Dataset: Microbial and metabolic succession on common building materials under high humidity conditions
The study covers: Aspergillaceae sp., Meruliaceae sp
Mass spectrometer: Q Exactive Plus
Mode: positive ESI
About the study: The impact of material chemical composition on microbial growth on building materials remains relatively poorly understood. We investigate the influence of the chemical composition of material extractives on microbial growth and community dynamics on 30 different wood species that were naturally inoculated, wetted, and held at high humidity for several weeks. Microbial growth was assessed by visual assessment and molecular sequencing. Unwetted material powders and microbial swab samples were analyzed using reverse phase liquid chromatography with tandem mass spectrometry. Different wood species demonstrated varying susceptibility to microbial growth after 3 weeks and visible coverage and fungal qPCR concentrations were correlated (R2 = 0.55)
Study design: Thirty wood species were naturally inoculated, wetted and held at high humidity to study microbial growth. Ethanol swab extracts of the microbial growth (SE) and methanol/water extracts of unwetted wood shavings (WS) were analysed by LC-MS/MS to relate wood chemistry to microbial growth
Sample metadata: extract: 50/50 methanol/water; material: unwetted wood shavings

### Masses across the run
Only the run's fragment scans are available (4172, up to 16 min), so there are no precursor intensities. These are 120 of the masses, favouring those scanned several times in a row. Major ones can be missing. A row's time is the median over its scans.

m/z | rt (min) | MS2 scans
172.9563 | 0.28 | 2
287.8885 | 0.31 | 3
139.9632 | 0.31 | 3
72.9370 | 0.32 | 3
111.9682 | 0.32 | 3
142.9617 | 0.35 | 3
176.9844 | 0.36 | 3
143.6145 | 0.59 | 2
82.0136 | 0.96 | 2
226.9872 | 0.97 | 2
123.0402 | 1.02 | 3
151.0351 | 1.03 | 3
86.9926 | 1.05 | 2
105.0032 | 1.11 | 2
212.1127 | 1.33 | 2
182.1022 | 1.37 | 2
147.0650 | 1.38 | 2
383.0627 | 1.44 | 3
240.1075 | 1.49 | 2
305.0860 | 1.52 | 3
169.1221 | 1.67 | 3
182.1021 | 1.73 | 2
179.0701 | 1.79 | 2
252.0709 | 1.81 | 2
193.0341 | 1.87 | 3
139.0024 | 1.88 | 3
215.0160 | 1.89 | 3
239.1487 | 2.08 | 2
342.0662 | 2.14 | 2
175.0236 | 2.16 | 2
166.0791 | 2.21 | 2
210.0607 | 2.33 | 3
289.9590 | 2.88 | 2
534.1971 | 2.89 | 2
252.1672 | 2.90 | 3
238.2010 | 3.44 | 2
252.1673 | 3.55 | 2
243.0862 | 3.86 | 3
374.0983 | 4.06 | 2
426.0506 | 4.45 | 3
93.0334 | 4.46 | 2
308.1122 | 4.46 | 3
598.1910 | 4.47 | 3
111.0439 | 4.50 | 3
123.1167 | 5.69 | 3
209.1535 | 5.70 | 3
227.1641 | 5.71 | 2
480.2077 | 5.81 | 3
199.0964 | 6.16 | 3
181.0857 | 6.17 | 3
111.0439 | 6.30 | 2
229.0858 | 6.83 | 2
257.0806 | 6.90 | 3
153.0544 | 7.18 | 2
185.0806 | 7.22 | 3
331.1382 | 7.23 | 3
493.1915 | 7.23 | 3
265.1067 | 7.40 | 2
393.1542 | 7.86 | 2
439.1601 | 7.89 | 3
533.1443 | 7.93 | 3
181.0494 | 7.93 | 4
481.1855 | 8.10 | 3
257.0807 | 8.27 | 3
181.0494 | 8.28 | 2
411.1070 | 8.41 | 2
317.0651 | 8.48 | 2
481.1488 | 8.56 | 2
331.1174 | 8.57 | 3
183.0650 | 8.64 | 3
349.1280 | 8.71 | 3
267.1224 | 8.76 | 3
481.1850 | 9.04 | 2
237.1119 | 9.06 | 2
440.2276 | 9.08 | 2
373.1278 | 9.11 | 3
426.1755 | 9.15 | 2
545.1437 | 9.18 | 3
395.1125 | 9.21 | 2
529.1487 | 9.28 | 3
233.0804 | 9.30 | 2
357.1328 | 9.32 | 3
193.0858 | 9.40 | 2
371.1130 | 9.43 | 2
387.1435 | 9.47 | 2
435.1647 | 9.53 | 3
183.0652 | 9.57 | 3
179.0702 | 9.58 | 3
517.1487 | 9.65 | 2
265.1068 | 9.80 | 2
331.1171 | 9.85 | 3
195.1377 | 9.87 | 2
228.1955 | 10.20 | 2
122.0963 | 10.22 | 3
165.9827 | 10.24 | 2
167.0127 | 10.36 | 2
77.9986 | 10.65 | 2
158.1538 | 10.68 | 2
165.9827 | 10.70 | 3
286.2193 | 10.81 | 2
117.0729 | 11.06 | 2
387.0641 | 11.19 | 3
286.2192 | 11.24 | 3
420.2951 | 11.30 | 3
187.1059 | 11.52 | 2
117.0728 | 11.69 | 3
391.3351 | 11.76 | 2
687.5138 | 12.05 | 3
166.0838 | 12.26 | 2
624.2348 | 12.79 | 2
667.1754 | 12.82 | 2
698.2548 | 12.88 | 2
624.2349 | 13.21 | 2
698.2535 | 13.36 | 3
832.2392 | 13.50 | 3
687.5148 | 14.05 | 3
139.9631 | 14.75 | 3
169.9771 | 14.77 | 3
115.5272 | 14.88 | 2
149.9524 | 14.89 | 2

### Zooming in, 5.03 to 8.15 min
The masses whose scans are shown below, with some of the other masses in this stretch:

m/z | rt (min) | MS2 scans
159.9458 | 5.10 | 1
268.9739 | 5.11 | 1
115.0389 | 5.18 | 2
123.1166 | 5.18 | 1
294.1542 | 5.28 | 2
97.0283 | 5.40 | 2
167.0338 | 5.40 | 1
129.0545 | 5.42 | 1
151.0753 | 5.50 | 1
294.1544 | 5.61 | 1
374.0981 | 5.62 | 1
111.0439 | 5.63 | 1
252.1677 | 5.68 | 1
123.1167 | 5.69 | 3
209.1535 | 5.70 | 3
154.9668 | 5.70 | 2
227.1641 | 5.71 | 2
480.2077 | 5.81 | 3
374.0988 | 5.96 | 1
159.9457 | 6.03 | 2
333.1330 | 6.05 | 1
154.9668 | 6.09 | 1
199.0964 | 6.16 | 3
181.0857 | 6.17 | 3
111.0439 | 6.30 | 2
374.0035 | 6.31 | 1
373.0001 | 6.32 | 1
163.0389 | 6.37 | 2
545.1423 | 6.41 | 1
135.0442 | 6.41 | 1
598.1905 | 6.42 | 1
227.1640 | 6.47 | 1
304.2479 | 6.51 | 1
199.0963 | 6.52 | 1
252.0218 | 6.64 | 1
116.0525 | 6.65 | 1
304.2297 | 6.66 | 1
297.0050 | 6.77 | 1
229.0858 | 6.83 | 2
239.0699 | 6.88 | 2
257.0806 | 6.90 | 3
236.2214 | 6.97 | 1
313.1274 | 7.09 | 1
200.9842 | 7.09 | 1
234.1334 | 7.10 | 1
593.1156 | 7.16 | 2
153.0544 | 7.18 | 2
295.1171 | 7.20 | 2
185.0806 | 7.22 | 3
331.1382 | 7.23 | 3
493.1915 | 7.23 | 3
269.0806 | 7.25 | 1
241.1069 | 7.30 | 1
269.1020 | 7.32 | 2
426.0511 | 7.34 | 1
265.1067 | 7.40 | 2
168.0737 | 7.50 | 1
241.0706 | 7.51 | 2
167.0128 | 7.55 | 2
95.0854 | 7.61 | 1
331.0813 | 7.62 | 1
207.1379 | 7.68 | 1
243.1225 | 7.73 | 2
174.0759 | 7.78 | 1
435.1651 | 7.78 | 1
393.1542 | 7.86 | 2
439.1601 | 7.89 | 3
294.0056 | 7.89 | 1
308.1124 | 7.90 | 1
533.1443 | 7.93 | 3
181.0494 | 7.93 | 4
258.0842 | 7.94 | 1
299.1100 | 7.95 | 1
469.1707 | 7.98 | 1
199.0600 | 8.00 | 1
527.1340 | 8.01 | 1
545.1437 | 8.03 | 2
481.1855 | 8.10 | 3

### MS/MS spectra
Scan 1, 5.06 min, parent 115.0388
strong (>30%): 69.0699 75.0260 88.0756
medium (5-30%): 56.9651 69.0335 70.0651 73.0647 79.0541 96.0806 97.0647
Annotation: Mass differences fit CH2O2 to 69.0335. No confident formula. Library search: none.

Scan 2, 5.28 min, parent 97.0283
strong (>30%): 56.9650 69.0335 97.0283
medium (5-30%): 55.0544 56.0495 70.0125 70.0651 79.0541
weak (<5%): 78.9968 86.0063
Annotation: Mass differences fit CO to 69.0335. No confident formula. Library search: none.

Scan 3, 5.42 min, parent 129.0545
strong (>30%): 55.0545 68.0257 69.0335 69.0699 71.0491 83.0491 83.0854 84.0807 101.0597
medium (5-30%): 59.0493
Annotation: Mass differences fit CO to 101.0597, CH2O2 to 83.0491, C2H4O2 to 69.0335, C2H2O3 to 55.0545. By mass alone: 69.0699 C5H9+, 59.0493 C3H7O+, 55.0545 C4H7+. No confident formula. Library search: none.

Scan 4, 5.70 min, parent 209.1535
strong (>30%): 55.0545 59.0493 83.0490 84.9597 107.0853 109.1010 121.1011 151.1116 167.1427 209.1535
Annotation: The ion is C13H21O2+.
Peak assignments: m/z 55.0545 C4H7+ | m/z 59.0493 C3H7O+ | m/z 83.0490 C5H7O+ | m/z 107.0853 C8H11+ | m/z 109.1010 C8H13+ | m/z 121.1011 C9H13+ | m/z 151.1116 C10H15O+ | m/z 167.1427 C11H19O+ | m/z 209.1535 C13H21O2+ precursor

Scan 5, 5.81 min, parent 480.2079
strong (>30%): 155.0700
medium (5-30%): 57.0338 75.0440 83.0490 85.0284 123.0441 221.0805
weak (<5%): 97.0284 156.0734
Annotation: Level 3: related to the [M+NH4]+ ion of 4-Acetyl-2-methoxyphenyl 6-O-(6-deoxy-alpha-L-mannopyranosyl)-beta-D-glucopyranoside, COc1cc(C(C)=O)ccc1OC1OC(COC2OC(C)C(O)C(O)C2O)C(O)C(O)C1O, with -C (-12.0000 Da). So [M+NH4]+ of C20H30O12. The formula is firmer than the structure.
Peak assignments: m/z 57.0338 C3H5O+ | m/z 75.0440 C3H7O2+ | m/z 83.0490 C5H7O+ | m/z 85.0284 C4H5O2+ | m/z 97.0284 C5H5O2+ | m/z 155.0700 C8H11O3+

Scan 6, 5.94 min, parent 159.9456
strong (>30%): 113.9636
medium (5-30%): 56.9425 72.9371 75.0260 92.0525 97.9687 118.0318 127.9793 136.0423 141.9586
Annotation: Likely inorganic or metal-containing ion.

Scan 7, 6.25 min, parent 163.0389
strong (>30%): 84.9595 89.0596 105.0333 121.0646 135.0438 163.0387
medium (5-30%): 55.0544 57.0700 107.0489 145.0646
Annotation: The ion is C9H7O3+.

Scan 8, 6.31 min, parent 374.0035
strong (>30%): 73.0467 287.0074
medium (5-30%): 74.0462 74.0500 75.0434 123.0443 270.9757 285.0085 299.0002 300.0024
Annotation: Likely siloxane background ion.

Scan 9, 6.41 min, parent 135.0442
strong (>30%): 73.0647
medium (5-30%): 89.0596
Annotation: The ion is C8H7O2+. Another ion of the same compound would help confirm this. Much of the strong signal is not assigned to this ion.

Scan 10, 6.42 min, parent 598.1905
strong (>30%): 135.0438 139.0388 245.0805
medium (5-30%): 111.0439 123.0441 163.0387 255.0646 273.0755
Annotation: C30H32NO12+; most likely C30H28O12 as [M+NH4]+. No structure assigned.
Peak assignments: m/z 111.0439 C6H7O2+ | m/z 123.0441 C7H7O2+ | m/z 135.0438 C8H7O2+ | m/z 139.0388 C7H7O3+ | m/z 163.0387 C9H7O3+ | m/z 245.0805 C14H13O4+ | m/z 255.0646 C15H11O4+ | m/z 273.0755 C15H13O5+

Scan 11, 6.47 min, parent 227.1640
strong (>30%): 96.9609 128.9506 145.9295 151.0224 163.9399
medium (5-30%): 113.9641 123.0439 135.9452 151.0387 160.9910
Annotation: Likely inorganic or metal-containing ion.

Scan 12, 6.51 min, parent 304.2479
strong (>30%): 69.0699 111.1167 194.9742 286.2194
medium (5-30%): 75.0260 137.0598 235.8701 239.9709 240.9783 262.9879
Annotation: C16H34NO4+; most likely C16H30O4 as [M+NH4]+. No structure assigned.
Peak assignments: m/z 69.0699 C5H9+ | m/z 111.1167 C8H15+ | m/z 137.0598 C8H9O2+
Ranked candidates for C16H30O4 [M+NH4]+: 0.21 2,2,4-Trimethyl-1,3-pentadienol diisobutyrate, CC(C)C(=O)OCC(C)(C)C(OC(=O)C(C)C)C(C)C | 0.05 (3-butanoyloxy-2,2,4-trimethylpentyl) butanoate, CCCC(=O)OCC(C)(C)C(OC(=O)CCC)C(C)C | 0.04 2,4,4-trimethylpentane-1,3-diyl bis(2-methylpropanoate), CC(C)C(=O)OCC(C)C(OC(=O)C(C)C)C(C)(C)C | 0.70 none of these

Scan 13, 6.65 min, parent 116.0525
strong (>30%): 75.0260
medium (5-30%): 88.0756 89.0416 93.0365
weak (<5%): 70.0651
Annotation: Best ion formula, uncertain: C5H10NS+.
Peak assignments: m/z 70.0651 C4H8N+ | m/z 75.0260 C3H7S+ | m/z 89.0416 C4H9S+

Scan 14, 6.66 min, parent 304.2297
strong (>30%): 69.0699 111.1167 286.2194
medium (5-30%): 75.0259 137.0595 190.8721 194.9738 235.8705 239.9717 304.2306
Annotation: Mass differences fit H2O to 286.2194. By mass alone: 111.1167 C8H15+, 69.0699 C5H9+. Tentative formulas, best first: C16H34NO2S+ 0.29. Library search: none.

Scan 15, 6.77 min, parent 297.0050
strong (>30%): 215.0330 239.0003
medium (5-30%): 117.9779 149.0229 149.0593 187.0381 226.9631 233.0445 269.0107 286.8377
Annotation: Mass differences fit CO to 269.0107. Tentative formulas, best first: C12H9O7S+ 0.45. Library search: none.

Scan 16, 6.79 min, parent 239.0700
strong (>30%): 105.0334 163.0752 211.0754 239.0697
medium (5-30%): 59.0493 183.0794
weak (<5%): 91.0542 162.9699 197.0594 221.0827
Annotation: The ion is C15H11O3+.
Peak assignments: m/z 91.0542 C7H7+ | m/z 105.0334 C7H5O+ | m/z 183.0794 C13H11O+ | m/z 197.0594 C13H9O2+ | m/z 211.0754 C14H11O2+ | m/z 239.0697 C15H11O3+ precursor

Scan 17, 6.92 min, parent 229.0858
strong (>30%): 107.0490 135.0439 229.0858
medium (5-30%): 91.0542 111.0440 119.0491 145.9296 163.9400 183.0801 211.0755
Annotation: The ion is C14H13O3+. Class: Stilbenes.
Peak assignments: m/z 91.0542 C7H7+ | m/z 107.0490 C7H7O+ | m/z 111.0440 C6H7O2+ | m/z 119.0491 C8H7O+ | m/z 135.0439 C8H7O2+ | m/z 183.0801 C13H11O+ | m/z 211.0755 C14H11O2+ | m/z 229.0858 C14H13O3+ precursor

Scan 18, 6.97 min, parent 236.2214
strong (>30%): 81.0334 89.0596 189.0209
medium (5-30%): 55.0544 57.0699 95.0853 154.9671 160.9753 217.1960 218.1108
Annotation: Best ion formula, uncertain: C12H30NO3+.
Peak assignments: m/z 55.0544 C4H7+ | m/z 57.0699 C4H9+ | m/z 95.0853 C7H11+

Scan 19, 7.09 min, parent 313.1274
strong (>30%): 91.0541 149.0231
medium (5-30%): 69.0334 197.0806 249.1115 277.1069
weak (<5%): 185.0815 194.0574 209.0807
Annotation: Best ion formula, uncertain: C15H21O7+.
Peak assignments: m/z 69.0334 C4H5O+ | m/z 91.0541 C7H7+ | m/z 149.0231 C8H5O3+ | m/z 185.0815 C9H13O4+ | m/z 197.0806 C10H13O4+ | m/z 209.0807 C11H13O4+ | m/z 249.1115 C14H17O4+ | m/z 277.1069 C15H17O5+

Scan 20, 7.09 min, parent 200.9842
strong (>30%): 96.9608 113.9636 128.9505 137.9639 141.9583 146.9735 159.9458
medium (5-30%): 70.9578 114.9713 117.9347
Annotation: Likely inorganic or metal-containing ion.

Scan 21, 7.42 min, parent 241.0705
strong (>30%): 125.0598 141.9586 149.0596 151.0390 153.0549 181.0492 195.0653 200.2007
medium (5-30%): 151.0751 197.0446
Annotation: C11H13O6+; most likely C11H12O6 as [M+H]+. No structure assigned.
Peak assignments: m/z 125.0598 C7H9O2+ | m/z 149.0596 C9H9O2+ | m/z 151.0390 C8H7O3+ | m/z 151.0751 C9H11O2+ | m/z 153.0549 C8H9O3+ | m/z 181.0492 C9H9O4+ | m/z 195.0653 C10H11O4+ | m/z 197.0446 C9H9O5+
Ranked candidates for C11H12O6 [M+H]+: 0.10 2-(4-hydroxy-3-methoxyphenyl)butanedioic acid, COc1cc(C(CC(=O)O)C(=O)O)ccc1O | 0.90 none of these

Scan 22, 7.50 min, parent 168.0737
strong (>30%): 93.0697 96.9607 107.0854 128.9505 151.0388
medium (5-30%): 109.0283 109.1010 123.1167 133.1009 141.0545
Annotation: Best ion formula, uncertain: C9H11O3+. What was isolated is the M+1 isotope of that ion.

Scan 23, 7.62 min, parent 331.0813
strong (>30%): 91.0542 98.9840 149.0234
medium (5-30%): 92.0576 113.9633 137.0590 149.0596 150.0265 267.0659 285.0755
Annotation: Mass differences fit CH2O2 + H2O to 267.0659. By mass alone: 91.0542 C7H7+. Often a marker: 91.0542 (benzyl or tropylium); isomers are possible. No confident formula. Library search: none.

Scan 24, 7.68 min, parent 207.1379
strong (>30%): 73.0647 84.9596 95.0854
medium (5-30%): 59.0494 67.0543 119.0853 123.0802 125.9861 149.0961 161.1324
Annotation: The ion is C13H19O2+.
Peak assignments: m/z 59.0494 C3H7O+ | m/z 67.0543 C5H7+ | m/z 73.0647 C4H9O+ | m/z 95.0854 C7H11+ | m/z 119.0853 C9H11+ | m/z 123.0802 C8H11O+ | m/z 149.0961 C10H13O+ | m/z 161.1324 C12H17+

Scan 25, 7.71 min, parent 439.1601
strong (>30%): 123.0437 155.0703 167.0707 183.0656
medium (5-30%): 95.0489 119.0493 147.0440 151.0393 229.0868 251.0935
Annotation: C21H27O10+; most likely C21H26O10 as [M+H]+. No structure assigned.
Peak assignments: m/z 95.0489 C6H7O+ | m/z 119.0493 C8H7O+ | m/z 123.0437 C7H7O2+ | m/z 147.0440 C9H7O2+ | m/z 151.0393 C8H7O3+ | m/z 155.0703 C8H11O3+ | m/z 167.0707 C9H11O3+ | m/z 183.0656 C9H11O4+ | m/z 229.0868 C14H13O3+
Ranked candidates for C21H26O10 [M+H]+: 0.19 COc1cc(C(O)C(CO)Oc2c(OC)cc(C(=O)CO)cc2OC)cc(OC)c1O (in silico) | 0.81 none of these

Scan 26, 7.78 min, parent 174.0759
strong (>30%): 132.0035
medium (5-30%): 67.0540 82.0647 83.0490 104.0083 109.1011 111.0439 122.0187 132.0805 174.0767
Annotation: Best ion formula, uncertain: C7H12NO4+. This spectrum alone may not be enough to confirm it.

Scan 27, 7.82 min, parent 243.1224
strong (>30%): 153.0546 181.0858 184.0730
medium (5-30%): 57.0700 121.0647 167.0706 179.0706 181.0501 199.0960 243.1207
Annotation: Best formula C12H18O5 as [M+H]+; not identified further.
Peak assignments: m/z 57.0700 C4H9+ | m/z 121.0647 C8H9O+ | m/z 153.0546 C8H9O3+ | m/z 167.0706 C9H11O3+ | m/z 179.0706 C10H11O3+ | m/z 181.0501 C9H9O4+ | m/z 181.0858 C10H13O3+ | m/z 199.0960 C10H15O4+ | m/z 243.1207 C12H19O5+ precursor

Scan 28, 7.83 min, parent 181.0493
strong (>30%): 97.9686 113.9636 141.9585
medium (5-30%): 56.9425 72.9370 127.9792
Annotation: The ion is C9H9O4+. May be an in-source fragment. Much of the strong signal is not assigned to this ion.

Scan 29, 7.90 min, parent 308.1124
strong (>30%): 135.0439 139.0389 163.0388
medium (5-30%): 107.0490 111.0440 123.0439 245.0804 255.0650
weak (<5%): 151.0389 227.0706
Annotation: C15H18NO6+; most likely C15H14O6 as [M+NH4]+. No structure assigned.
Peak assignments: m/z 107.0490 C7H7O+ | m/z 111.0440 C6H7O2+ | m/z 123.0439 C7H7O2+ | m/z 135.0439 C8H7O2+ | m/z 139.0389 C7H7O3+ | m/z 151.0389 C8H7O3+ | m/z 163.0388 C9H7O3+ | m/z 227.0706 C14H11O3+ | m/z 245.0804 C14H13O4+ | m/z 255.0650 C15H11O4+
Ranked candidates for C15H14O6 [M+NH4]+: 0.12 O=C(O)C(Cc1ccc(O)c(O)c1)c1ccc(O)c(O)c1 (in silico) | 0.03 3,4,2',4',alpha-Pentahydroxydihydrochalcone, O=C(c1ccc(O)cc1O)C(O)Cc1ccc(O)c(O)c1 | 0.03 2-(3,4-dihydroxyphenyl)-3,4-dihydro-2H-chromene-3,4,8-triol, Oc1ccc(C2Oc3c(O)cccc3C(O)C2O)cc1O | 0.82 none of these

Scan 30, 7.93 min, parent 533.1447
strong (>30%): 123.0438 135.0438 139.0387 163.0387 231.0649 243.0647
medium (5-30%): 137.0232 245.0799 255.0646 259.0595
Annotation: C29H25O10+; most likely C29H24O10 as [M+H]+. No structure assigned.
Peak assignments: m/z 123.0438 C7H7O2+ | m/z 135.0438 C8H7O2+ | m/z 137.0232 C7H5O3+ | m/z 139.0387 C7H7O3+ | m/z 163.0387 C9H7O3+ | m/z 231.0649 C13H11O4+ | m/z 243.0647 C14H11O4+ | m/z 245.0799 C14H13O4+ | m/z 255.0646 C15H11O4+ | m/z 259.0595 C14H11O5+

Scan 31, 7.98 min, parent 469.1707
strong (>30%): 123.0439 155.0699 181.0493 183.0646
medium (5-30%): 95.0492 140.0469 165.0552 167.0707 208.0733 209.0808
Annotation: C22H29O11+; most likely C22H28O11 as [M+H]+. No structure assigned.
Peak assignments: m/z 95.0492 C6H7O+ | m/z 123.0439 C7H7O2+ | m/z 140.0469 C7H8O3+• | m/z 155.0699 C8H11O3+ | m/z 165.0552 C9H9O3+ | m/z 167.0707 C9H11O3+ | m/z 181.0493 C9H9O4+ | m/z 183.0646 C9H11O4+ | m/z 208.0733 C11H12O4+• | m/z 209.0808 C11H13O4+
Ranked candidates for C22H28O11 [M+H]+: 0.13 COc1cc(C(=O)C(CO)Oc2c(OC)cc(C(O)C(O)CO)cc2OC)cc(OC)c1O (in silico) | 0.87 none of these

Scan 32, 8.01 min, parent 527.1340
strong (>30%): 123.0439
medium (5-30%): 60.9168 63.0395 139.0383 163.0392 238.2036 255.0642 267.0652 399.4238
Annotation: Best ion formula, uncertain: C30H23O9+.
Peak assignments: m/z 123.0439 C7H7O2+ | m/z 139.0383 C7H7O3+ | m/z 163.0392 C9H7O3+ | m/z 255.0642 C15H11O4+ | m/z 267.0652 C16H11O4+

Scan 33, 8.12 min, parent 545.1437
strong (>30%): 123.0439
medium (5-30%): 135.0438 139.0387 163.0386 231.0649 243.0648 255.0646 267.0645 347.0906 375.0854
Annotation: C30H25O10+; most likely C30H24O10 as [M+H]+. No structure assigned. Class: Flavonoids.
Peak assignments: m/z 123.0439 C7H7O2+ | m/z 135.0438 C8H7O2+ | m/z 139.0387 C7H7O3+ | m/z 163.0386 C9H7O3+ | m/z 231.0649 C13H11O4+ | m/z 243.0648 C14H11O4+ | m/z 255.0646 C15H11O4+ | m/z 267.0645 C16H11O4+ | m/z 347.0906 C21H15O5+ | m/z 375.0854 C22H15O6+

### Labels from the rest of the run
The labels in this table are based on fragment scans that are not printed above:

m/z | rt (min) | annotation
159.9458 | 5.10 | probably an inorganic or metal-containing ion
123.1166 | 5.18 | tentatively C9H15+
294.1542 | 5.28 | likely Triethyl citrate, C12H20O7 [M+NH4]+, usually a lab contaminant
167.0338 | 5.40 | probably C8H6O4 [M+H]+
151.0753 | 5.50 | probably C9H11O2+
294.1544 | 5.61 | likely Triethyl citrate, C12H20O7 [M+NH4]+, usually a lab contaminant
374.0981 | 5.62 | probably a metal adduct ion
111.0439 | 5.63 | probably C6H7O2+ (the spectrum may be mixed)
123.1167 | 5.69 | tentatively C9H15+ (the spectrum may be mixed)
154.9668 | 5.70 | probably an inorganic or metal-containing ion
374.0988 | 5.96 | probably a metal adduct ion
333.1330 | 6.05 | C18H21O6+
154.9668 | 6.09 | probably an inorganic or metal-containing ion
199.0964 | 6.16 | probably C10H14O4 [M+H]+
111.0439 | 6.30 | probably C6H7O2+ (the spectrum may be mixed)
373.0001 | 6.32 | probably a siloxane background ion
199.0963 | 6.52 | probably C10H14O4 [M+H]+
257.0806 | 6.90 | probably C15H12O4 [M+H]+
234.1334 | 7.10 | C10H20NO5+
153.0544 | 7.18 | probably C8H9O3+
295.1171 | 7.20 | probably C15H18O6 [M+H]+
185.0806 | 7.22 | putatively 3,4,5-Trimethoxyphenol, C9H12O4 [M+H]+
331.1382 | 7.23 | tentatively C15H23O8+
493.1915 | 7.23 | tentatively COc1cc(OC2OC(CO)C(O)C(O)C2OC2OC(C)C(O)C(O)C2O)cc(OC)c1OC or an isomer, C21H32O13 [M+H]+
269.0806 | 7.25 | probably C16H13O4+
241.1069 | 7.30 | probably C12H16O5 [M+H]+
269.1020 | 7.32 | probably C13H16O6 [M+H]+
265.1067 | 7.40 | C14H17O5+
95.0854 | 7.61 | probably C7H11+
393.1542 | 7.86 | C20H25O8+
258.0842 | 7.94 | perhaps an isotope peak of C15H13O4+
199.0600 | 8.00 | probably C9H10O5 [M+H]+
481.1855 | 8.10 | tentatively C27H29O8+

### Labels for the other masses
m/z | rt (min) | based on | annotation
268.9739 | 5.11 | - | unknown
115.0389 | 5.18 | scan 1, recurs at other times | unknown (perhaps background, or a peak's tail)
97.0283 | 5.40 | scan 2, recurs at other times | unknown (perhaps background, or a peak's tail)
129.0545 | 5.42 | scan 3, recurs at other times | unknown (perhaps background, or a peak's tail)
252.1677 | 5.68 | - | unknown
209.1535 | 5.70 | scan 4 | C13H21O2+
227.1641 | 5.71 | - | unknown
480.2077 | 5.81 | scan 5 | probably C20H30O12 [M+NH4]+
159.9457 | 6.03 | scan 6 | probably an inorganic or metal-containing ion
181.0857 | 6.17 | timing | probably [M+H-H2O]+ of the molecule that gives 199.0964 (C10H14O4)
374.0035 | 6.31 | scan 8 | probably a siloxane background ion
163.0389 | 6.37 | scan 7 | probably C9H7O3+
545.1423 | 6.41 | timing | probably [M+H-2H2O]+ of the molecule that gives 598.1905 (C30H28O12)
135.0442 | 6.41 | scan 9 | probably C8H7O2+ (the spectrum may be mixed)
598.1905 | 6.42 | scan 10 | probably C30H28O12 [M+NH4]+
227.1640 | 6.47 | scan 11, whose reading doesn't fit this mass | unknown
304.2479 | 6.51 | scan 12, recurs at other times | probably C16H30O4 [M+NH4]+ (perhaps background, or a peak's tail)
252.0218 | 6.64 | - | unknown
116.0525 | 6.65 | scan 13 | tentatively C5H10NS+
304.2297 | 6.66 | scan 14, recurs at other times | unknown (perhaps background, or a peak's tail)
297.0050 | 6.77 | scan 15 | unknown
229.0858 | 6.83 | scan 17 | C14H13O3+
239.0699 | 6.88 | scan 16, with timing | probably [M+H-H2O]+ of the molecule that gives 257.0806 (C15H12O4)
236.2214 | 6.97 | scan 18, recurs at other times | tentatively C12H30NO3+ (perhaps background, or a peak's tail)
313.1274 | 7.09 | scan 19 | tentatively C15H21O7+
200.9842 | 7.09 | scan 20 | probably an inorganic or metal-containing ion
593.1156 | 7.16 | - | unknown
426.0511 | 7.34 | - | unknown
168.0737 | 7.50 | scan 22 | perhaps an isotope peak of C9H11O3+
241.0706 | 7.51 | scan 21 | probably C11H12O6 [M+H]+
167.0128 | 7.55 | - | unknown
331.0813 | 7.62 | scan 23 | unknown
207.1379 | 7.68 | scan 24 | C13H19O2+
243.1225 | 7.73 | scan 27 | probably C12H18O5 [M+H]+
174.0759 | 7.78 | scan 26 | tentatively C7H12NO4+
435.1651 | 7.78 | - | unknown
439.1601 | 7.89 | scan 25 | probably C21H26O10 [M+H]+
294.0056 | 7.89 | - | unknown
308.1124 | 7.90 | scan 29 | probably C15H14O6 [M+NH4]+
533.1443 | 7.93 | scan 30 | probably C29H24O10 [M+H]+
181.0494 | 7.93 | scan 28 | probably C9H9O4+ (the spectrum may be mixed)
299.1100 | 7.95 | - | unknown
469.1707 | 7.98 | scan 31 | probably C22H28O11 [M+H]+
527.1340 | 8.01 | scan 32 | tentatively C30H23O9+
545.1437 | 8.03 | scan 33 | probably C30H24O10 [M+H]+

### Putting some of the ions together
- At 6.16 min, 2 masses probably come from one molecule, C10H14O4: 199.0964 [M+H]+ and 181.0857 [M+H-H2O]+.
- At 6.42 min, 2 masses probably come from one molecule, C30H28O12: 598.1905 [M+NH4]+ and 545.1423 [M+H-2H2O]+.
- At 6.90 min, 2 masses probably come from one molecule, C15H12O4: 257.0806 [M+H]+ and 239.0699 [M+H-H2O]+.